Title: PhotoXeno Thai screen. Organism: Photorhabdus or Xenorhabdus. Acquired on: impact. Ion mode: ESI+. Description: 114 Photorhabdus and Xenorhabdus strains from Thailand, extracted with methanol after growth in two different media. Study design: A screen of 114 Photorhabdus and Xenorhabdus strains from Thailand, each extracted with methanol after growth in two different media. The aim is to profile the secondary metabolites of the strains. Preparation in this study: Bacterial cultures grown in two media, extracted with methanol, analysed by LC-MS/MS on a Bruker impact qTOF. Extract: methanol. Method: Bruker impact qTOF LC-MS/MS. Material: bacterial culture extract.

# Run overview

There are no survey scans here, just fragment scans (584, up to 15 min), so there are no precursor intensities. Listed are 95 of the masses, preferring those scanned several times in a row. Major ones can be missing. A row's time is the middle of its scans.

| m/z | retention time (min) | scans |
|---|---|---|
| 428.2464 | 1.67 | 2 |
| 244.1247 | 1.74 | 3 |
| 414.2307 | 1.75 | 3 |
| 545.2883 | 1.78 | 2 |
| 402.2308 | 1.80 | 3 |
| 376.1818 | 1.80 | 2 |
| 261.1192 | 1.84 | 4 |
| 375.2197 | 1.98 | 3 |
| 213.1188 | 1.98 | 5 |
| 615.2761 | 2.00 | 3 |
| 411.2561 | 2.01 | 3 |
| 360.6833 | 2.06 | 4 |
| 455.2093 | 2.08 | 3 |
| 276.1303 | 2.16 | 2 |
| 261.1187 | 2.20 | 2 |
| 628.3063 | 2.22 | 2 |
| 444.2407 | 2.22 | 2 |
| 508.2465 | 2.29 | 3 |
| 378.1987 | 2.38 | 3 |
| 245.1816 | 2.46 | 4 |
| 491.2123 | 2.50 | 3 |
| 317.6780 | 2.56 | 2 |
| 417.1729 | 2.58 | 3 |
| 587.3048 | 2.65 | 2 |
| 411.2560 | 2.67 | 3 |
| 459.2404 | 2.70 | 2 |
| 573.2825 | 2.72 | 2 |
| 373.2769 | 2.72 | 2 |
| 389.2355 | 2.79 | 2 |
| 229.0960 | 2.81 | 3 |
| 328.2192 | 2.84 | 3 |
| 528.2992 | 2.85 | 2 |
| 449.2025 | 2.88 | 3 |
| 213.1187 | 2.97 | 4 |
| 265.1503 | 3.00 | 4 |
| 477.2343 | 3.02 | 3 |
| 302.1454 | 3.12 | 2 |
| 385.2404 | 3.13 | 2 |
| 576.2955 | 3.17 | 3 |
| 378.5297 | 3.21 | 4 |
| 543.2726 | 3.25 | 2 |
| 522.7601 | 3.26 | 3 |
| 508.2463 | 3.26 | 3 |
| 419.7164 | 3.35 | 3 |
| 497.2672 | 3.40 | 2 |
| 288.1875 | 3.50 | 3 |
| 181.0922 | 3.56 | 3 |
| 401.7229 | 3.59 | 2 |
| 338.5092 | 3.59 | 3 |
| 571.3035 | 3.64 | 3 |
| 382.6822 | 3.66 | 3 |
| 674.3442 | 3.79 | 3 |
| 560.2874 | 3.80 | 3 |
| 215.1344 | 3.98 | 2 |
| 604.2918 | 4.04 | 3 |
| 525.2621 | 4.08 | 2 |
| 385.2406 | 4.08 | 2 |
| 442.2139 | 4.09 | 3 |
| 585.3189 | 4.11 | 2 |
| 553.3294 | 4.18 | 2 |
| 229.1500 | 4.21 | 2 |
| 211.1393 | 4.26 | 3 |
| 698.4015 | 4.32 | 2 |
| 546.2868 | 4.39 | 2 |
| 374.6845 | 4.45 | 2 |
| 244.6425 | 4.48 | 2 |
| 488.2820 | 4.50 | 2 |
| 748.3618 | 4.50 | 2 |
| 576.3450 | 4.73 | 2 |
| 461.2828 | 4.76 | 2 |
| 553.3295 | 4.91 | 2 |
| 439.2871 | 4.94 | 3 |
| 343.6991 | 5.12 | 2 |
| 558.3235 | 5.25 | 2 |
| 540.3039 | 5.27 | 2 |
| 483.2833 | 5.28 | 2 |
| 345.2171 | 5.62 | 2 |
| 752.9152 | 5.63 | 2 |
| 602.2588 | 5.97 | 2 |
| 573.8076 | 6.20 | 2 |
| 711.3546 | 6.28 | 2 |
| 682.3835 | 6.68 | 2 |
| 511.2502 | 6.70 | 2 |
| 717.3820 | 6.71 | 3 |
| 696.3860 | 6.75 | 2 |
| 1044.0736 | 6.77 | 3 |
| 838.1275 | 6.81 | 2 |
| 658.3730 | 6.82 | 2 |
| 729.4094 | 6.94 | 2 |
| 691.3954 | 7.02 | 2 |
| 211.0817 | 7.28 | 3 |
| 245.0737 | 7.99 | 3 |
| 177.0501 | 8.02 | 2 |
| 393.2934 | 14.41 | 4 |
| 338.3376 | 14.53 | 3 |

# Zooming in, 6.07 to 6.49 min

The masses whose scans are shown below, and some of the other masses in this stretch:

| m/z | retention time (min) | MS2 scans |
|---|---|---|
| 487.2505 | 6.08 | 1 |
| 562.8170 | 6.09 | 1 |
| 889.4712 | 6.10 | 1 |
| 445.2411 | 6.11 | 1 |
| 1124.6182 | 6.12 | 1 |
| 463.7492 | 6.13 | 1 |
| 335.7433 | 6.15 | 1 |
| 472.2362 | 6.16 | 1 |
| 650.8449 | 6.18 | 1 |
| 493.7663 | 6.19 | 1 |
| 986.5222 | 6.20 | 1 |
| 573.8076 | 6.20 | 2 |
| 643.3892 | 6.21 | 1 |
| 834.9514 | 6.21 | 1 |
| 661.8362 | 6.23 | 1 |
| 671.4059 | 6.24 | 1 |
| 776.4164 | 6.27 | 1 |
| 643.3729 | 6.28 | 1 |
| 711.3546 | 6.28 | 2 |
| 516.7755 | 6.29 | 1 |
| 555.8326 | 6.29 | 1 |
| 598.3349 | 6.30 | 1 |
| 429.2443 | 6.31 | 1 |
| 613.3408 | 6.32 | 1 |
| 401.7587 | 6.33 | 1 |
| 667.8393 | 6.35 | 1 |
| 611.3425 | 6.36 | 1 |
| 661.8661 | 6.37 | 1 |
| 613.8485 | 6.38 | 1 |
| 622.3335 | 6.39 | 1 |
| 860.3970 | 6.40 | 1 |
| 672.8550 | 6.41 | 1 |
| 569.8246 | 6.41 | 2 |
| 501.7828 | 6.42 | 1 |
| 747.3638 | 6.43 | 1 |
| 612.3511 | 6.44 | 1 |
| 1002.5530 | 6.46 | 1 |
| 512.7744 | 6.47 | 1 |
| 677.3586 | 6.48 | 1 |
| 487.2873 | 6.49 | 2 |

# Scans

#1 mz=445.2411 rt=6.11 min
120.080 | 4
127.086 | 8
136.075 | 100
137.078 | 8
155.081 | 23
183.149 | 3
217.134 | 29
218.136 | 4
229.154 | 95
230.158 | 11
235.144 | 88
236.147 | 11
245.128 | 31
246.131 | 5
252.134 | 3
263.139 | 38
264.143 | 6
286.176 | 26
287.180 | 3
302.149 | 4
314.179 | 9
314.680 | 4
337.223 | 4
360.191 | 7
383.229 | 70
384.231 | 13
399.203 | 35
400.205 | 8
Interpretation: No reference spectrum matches. Formula candidates: C23H33N4O5+, score 0.11. Mass differences fit C2H6O to 399.203.

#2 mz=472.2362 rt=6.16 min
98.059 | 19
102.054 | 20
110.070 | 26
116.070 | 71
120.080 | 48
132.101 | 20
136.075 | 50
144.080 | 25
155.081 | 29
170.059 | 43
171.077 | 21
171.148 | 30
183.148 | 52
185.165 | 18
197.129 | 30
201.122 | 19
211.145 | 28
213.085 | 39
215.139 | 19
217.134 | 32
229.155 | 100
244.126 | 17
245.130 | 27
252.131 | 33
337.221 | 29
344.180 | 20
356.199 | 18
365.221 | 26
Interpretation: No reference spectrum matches. No confident formula. Small ions: 116.070 C5H10NO2+, 102.054 C4H8NO2+.

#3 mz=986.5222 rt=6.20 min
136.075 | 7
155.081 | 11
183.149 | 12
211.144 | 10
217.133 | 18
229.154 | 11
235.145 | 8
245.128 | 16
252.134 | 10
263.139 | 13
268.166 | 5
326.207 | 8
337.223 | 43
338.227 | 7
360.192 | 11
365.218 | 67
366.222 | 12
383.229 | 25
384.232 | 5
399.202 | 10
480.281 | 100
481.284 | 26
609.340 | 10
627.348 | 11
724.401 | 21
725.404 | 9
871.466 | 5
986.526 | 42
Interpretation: [M+H]+ of C51H71N9O11; a weak lead is CCC(C)C(NC(=O)C1CCCN1C(=O)CNC(=O)C1CCCN1C(=O)C(Cc1ccccc1)NC(=O)C1CCCN1C(=O)C(Cc1ccc(O)cc1)NC(=O)C(N)C(C)C)C(=O)N1CCCC1C(=O)O or something close to it. Likely class: Carboxylic acids and derivatives.
Fragment ions: m/z 136.075 C8H10NO+; m/z 155.081 C7H11N2O2+; m/z 211.144 C11H19N2O2+; m/z 217.133 C13H17N2O+; m/z 986.526 C51H72N9O11+ (precursor)

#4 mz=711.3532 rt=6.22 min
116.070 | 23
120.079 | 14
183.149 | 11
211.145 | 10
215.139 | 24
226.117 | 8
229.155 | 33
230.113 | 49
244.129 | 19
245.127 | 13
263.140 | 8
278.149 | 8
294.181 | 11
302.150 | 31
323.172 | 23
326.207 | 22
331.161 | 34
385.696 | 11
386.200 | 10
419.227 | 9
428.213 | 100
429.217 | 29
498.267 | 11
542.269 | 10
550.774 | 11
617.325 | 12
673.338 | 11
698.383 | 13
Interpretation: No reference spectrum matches. No confident formula. Small ions: 116.070 C5H10NO2+.

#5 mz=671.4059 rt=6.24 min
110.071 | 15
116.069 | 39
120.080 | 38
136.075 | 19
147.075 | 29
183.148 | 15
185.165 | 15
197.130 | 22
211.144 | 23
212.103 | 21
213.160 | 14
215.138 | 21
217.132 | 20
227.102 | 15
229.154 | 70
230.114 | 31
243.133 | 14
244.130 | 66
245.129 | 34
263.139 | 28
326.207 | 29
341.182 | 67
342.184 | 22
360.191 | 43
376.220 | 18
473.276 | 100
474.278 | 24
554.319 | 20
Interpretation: Ion C35H55N6O7+, likely [M+H]+ of C35H54N6O7; structure open. Likely class: Polypeptides. A better scan would help confirm this.
Fragment ions: m/z 110.071 C5H8N3+; m/z 116.069 C5H10NO2+; m/z 136.075 C8H10NO+; m/z 147.075 C5H11N2O3+; m/z 185.165 C10H21N2O+; m/z 197.130 C15H17+; m/z 211.144 C11H19N2O2+; m/z 212.103 C9H14N3O3+; m/z 213.160 C11H21N2O2+; m/z 217.132 C13H17N2O+; m/z 473.276 C25H37N4O5+; m/z 554.319 C31H44N3O6+
Ranked candidates for C35H54N6O7 [M+H]+: CC(C)CC(NC(=O)C(Cc1ccccc1)NC(=O)C1CCCN1C(=O)C1CCCN1C(=O)C(NC(=O)C(N)C(C)C)C(C)C)C(=O)O: 0.46; CCC(C)C(NC(=O)C(Cc1ccccc1)NC(=O)C1CCCN1C(=O)C1CCCN1C(=O)C(NC(=O)C(N)C(C)C)C(C)C)C(=O)O (in silico): 0.04; none of these: 0.50

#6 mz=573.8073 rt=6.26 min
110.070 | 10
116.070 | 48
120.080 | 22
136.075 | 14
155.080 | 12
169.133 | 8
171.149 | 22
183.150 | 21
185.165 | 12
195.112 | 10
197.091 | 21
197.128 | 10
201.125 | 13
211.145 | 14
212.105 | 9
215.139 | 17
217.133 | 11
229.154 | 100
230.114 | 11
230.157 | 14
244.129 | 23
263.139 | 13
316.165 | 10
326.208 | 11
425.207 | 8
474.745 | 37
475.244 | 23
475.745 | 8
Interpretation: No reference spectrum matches. No confident formula. Small ions: 116.070 C5H10NO2+.

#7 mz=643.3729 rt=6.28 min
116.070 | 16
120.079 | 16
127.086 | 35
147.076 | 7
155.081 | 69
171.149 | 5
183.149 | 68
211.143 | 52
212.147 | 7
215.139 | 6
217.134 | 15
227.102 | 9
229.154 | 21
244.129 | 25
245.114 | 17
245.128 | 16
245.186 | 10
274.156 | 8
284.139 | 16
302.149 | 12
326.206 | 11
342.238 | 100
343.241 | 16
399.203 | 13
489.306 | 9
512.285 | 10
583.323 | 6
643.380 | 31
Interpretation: [M+H]+ of C33H50N6O7; a weak lead is CCC(C)C(NC(=O)C1CCCN1C(=O)C(Cc1ccccc1)NC(=O)C1CCCN1C(=O)CN)C(=O)NC(CC(C)C)C(=O)O or something close to it. Likely class: Polypeptides.
Fragment ions: m/z 116.070 C5H10NO2+; m/z 127.086 C6H11N2O+; m/z 147.076 C5H11N2O3+; m/z 155.081 C7H11N2O2+; m/z 171.149 C9H19N2O+; m/z 211.143 C11H19N2O2+; m/z 217.134 C13H17N2O+; m/z 245.128 C14H17N2O2+; m/z 245.186 C12H25N2O3+; m/z 399.203 C21H27N4O4+; m/z 583.323 C30H43N6O6+ loss of C3H8O; m/z 643.380 C33H51N6O7+ (precursor)
Ranked candidates for C33H50N6O7 [M+H]+: CCC(C)C(NC(=O)C1CCCN1C(=O)C(Cc1ccccc1)NC(=O)C1CCCN1C(=O)CN)C(=O)NC(CC(C)C)C(=O)O: 0.10; CCC(C)C(NC(=O)C(NC(=O)C1CCCN1C(=O)C(Cc1ccccc1)NC(=O)C1CCCN1C(=O)CN)C(C)CC)C(=O)O: 0.08; none of these: 0.82

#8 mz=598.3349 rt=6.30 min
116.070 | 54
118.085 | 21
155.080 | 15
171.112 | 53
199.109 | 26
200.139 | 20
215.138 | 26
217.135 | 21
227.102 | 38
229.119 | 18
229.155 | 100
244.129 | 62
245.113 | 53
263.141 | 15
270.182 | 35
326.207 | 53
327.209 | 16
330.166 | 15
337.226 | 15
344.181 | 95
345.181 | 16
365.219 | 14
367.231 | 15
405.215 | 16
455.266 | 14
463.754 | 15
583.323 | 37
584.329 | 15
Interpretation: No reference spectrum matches. No confident formula. Small ions: 118.085 C5H12NO2+, 116.070 C5H10NO2+.

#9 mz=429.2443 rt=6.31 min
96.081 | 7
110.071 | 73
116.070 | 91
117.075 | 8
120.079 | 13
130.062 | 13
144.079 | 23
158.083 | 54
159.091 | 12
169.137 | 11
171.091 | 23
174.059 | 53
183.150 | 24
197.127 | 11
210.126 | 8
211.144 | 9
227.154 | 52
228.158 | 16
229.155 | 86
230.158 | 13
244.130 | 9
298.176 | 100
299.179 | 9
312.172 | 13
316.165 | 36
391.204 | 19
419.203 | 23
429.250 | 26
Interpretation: Ion C23H33N4O4+, likely [M+H]+ of C23H32N4O4; structure open. A better scan would help confirm this.
Fragment ions: m/z 96.081 C6H10N+; m/z 110.071 C5H8N3+; m/z 116.070 C5H10NO2+; m/z 144.079 C10H10N+; m/z 159.091 C10H11N2+; m/z 171.091 C11H11N2+; m/z 197.127 C10H17N2O2+; m/z 210.126 C15H16N+; m/z 211.144 C11H19N2O2+; m/z 227.154 C15H19N2+; m/z 312.172 C18H22N3O2+; m/z 429.250 C23H33N4O4+ (precursor)

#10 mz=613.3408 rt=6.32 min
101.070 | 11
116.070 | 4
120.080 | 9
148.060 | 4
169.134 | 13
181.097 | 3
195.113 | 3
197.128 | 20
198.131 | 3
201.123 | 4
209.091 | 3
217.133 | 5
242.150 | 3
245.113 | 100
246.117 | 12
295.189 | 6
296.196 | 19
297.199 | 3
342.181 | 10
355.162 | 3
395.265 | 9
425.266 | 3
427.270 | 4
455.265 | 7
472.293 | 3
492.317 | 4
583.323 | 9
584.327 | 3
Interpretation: Ion formula probably C29H49N4O10+.
Fragment ions: m/z 101.070 C4H9N2O+; m/z 169.134 C9H17N2O+; m/z 197.128 C10H17N2O2+; m/z 217.133 C13H17N2O+

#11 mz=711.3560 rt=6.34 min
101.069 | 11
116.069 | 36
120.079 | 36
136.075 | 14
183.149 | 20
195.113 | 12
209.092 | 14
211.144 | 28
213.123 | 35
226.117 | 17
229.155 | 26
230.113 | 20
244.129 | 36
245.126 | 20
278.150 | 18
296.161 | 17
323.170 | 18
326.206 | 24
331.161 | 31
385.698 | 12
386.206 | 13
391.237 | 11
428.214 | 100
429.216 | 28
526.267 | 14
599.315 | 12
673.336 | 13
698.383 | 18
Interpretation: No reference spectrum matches. No confident formula. Small ions: 116.069 C5H10NO2+, 101.069 C4H9N2O+.

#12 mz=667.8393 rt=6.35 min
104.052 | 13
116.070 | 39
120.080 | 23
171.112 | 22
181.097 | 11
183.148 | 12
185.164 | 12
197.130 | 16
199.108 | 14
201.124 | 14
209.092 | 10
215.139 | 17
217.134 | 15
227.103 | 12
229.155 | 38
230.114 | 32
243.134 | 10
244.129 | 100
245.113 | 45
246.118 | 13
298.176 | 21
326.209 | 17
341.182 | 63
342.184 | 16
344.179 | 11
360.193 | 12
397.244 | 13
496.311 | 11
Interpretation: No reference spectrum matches. No confident formula. Small ions: 116.070 C5H10NO2+.

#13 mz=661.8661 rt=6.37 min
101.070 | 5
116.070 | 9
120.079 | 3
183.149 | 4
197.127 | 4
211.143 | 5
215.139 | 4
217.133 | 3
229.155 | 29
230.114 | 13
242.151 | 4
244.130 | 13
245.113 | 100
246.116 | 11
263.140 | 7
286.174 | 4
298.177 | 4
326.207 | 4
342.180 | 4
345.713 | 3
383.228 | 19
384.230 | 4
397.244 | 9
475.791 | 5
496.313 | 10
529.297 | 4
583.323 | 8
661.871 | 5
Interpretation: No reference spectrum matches. No confident formula. Small ions: 116.070 C5H10NO2+, 101.070 C4H9N2O+.

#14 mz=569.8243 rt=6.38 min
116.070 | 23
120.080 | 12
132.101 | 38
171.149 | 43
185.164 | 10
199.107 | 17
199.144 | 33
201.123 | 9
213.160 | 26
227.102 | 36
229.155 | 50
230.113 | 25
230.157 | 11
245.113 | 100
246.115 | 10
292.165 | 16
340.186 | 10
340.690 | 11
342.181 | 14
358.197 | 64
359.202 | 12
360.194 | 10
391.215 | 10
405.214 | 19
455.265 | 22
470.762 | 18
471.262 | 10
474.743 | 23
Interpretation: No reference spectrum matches. No confident formula. Small ions: 116.070 C5H10NO2+.

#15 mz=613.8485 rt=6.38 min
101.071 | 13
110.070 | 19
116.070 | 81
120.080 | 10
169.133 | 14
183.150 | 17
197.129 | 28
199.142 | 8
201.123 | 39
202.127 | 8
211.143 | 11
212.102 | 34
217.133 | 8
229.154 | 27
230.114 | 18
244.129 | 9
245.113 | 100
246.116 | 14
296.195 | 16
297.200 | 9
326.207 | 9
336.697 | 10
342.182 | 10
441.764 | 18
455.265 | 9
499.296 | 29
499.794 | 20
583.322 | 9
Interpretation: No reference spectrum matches. No confident formula. Small ions: 116.070 C5H10NO2+, 101.071 C4H9N2O+.

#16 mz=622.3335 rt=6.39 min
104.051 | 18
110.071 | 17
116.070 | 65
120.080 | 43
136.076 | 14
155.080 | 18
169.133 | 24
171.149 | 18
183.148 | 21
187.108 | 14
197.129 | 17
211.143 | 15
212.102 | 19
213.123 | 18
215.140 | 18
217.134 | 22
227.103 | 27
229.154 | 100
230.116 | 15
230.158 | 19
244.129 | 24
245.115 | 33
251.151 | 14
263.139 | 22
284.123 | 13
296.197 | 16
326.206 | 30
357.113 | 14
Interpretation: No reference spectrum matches. No confident formula. Small ions: 116.070 C5H10NO2+.

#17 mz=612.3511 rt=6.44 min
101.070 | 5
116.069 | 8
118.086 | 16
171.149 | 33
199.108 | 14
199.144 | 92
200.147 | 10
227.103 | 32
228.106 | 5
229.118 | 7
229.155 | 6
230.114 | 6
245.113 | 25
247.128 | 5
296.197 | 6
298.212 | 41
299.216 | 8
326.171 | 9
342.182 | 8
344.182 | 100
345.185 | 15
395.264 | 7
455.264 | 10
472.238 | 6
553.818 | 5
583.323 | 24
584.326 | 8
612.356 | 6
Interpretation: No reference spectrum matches. No confident formula. Small ions: 118.086 C5H12NO2+, 116.069 C5H10NO2+, 101.070 C4H9N2O+.

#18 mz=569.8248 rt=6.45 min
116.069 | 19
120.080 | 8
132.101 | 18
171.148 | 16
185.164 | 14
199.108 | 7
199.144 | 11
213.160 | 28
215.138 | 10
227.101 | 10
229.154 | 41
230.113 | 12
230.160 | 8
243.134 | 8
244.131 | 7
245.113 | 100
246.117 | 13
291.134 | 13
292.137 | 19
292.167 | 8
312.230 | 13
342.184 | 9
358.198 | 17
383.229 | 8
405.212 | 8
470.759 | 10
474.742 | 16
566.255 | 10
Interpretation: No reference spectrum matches. No confident formula. Small ions: 116.069 C5H10NO2+.

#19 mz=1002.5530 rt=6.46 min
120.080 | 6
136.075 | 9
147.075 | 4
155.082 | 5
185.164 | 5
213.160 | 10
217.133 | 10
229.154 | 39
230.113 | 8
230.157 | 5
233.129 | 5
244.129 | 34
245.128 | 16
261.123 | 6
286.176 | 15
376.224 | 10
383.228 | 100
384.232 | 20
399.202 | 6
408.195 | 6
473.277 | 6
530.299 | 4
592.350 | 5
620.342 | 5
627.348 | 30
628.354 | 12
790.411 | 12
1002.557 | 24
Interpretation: Ion C52H76N9O11+, likely [M+H]+ of C52H75N9O11; structure open.
Fragment ions: m/z 136.075 C8H10NO+; m/z 147.075 C5H11N2O3+; m/z 155.082 C7H11N2O2+; m/z 185.164 C10H21N2O+; m/z 213.160 C11H21N2O2+; m/z 217.133 C13H17N2O+; m/z 1002.557 C52H76N9O11+ (precursor)

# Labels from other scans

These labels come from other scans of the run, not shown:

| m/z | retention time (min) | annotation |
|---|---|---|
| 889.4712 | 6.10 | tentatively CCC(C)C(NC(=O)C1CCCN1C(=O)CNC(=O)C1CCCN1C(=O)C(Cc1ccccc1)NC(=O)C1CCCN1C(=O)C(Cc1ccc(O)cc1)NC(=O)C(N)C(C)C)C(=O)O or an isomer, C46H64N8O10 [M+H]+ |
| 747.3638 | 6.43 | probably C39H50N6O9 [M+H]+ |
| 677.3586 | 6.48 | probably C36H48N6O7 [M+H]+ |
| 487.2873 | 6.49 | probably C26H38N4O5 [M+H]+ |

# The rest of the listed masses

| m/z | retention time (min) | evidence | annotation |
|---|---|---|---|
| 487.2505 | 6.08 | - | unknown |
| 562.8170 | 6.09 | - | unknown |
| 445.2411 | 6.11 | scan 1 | unknown |
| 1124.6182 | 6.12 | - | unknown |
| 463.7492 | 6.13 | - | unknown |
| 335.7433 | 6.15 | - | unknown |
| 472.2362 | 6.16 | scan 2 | unknown |
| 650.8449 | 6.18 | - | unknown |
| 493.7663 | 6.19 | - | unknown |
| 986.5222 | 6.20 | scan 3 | tentatively CCC(C)C(NC(=O)C1CCCN1C(=O)CNC(=O)C1CCCN1C(=O)C(Cc1ccccc1)NC(=O)C1CCCN1C(=O)C(Cc1ccc(O)cc1)NC(=O)C(N)C(C)C)C(=O)N1CCCC1C(=O)O or an isomer, C51H71N9O11 [M+H]+ |
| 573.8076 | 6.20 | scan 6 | unknown |
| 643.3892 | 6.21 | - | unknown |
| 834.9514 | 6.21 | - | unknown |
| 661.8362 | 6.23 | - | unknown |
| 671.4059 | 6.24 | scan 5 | probably C35H54N6O7 [M+H]+ |
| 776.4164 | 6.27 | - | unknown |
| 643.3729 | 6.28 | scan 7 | tentatively CCC(C)C(NC(=O)C1CCCN1C(=O)C(Cc1ccccc1)NC(=O)C1CCCN1C(=O)CN)C(=O)NC(CC(C)C)C(=O)O or an isomer, C33H50N6O7 [M+H]+ |
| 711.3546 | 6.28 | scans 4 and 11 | unknown |
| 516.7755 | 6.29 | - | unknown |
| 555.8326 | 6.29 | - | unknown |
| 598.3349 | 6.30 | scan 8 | unknown |
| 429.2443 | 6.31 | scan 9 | probably C23H32N4O4 [M+H]+ |
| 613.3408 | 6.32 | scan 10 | tentatively C29H49N4O10+ |
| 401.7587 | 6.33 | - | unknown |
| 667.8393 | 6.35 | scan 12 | unknown |
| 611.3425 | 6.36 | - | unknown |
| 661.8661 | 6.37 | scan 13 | unknown |
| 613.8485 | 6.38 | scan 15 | unknown |
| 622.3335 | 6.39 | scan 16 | unknown |
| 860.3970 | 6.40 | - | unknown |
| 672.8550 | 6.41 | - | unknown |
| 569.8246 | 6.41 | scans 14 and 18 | unknown |
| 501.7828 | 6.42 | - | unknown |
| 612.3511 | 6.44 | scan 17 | unknown |
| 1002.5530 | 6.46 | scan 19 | probably C52H75N9O11 [M+H]+ |
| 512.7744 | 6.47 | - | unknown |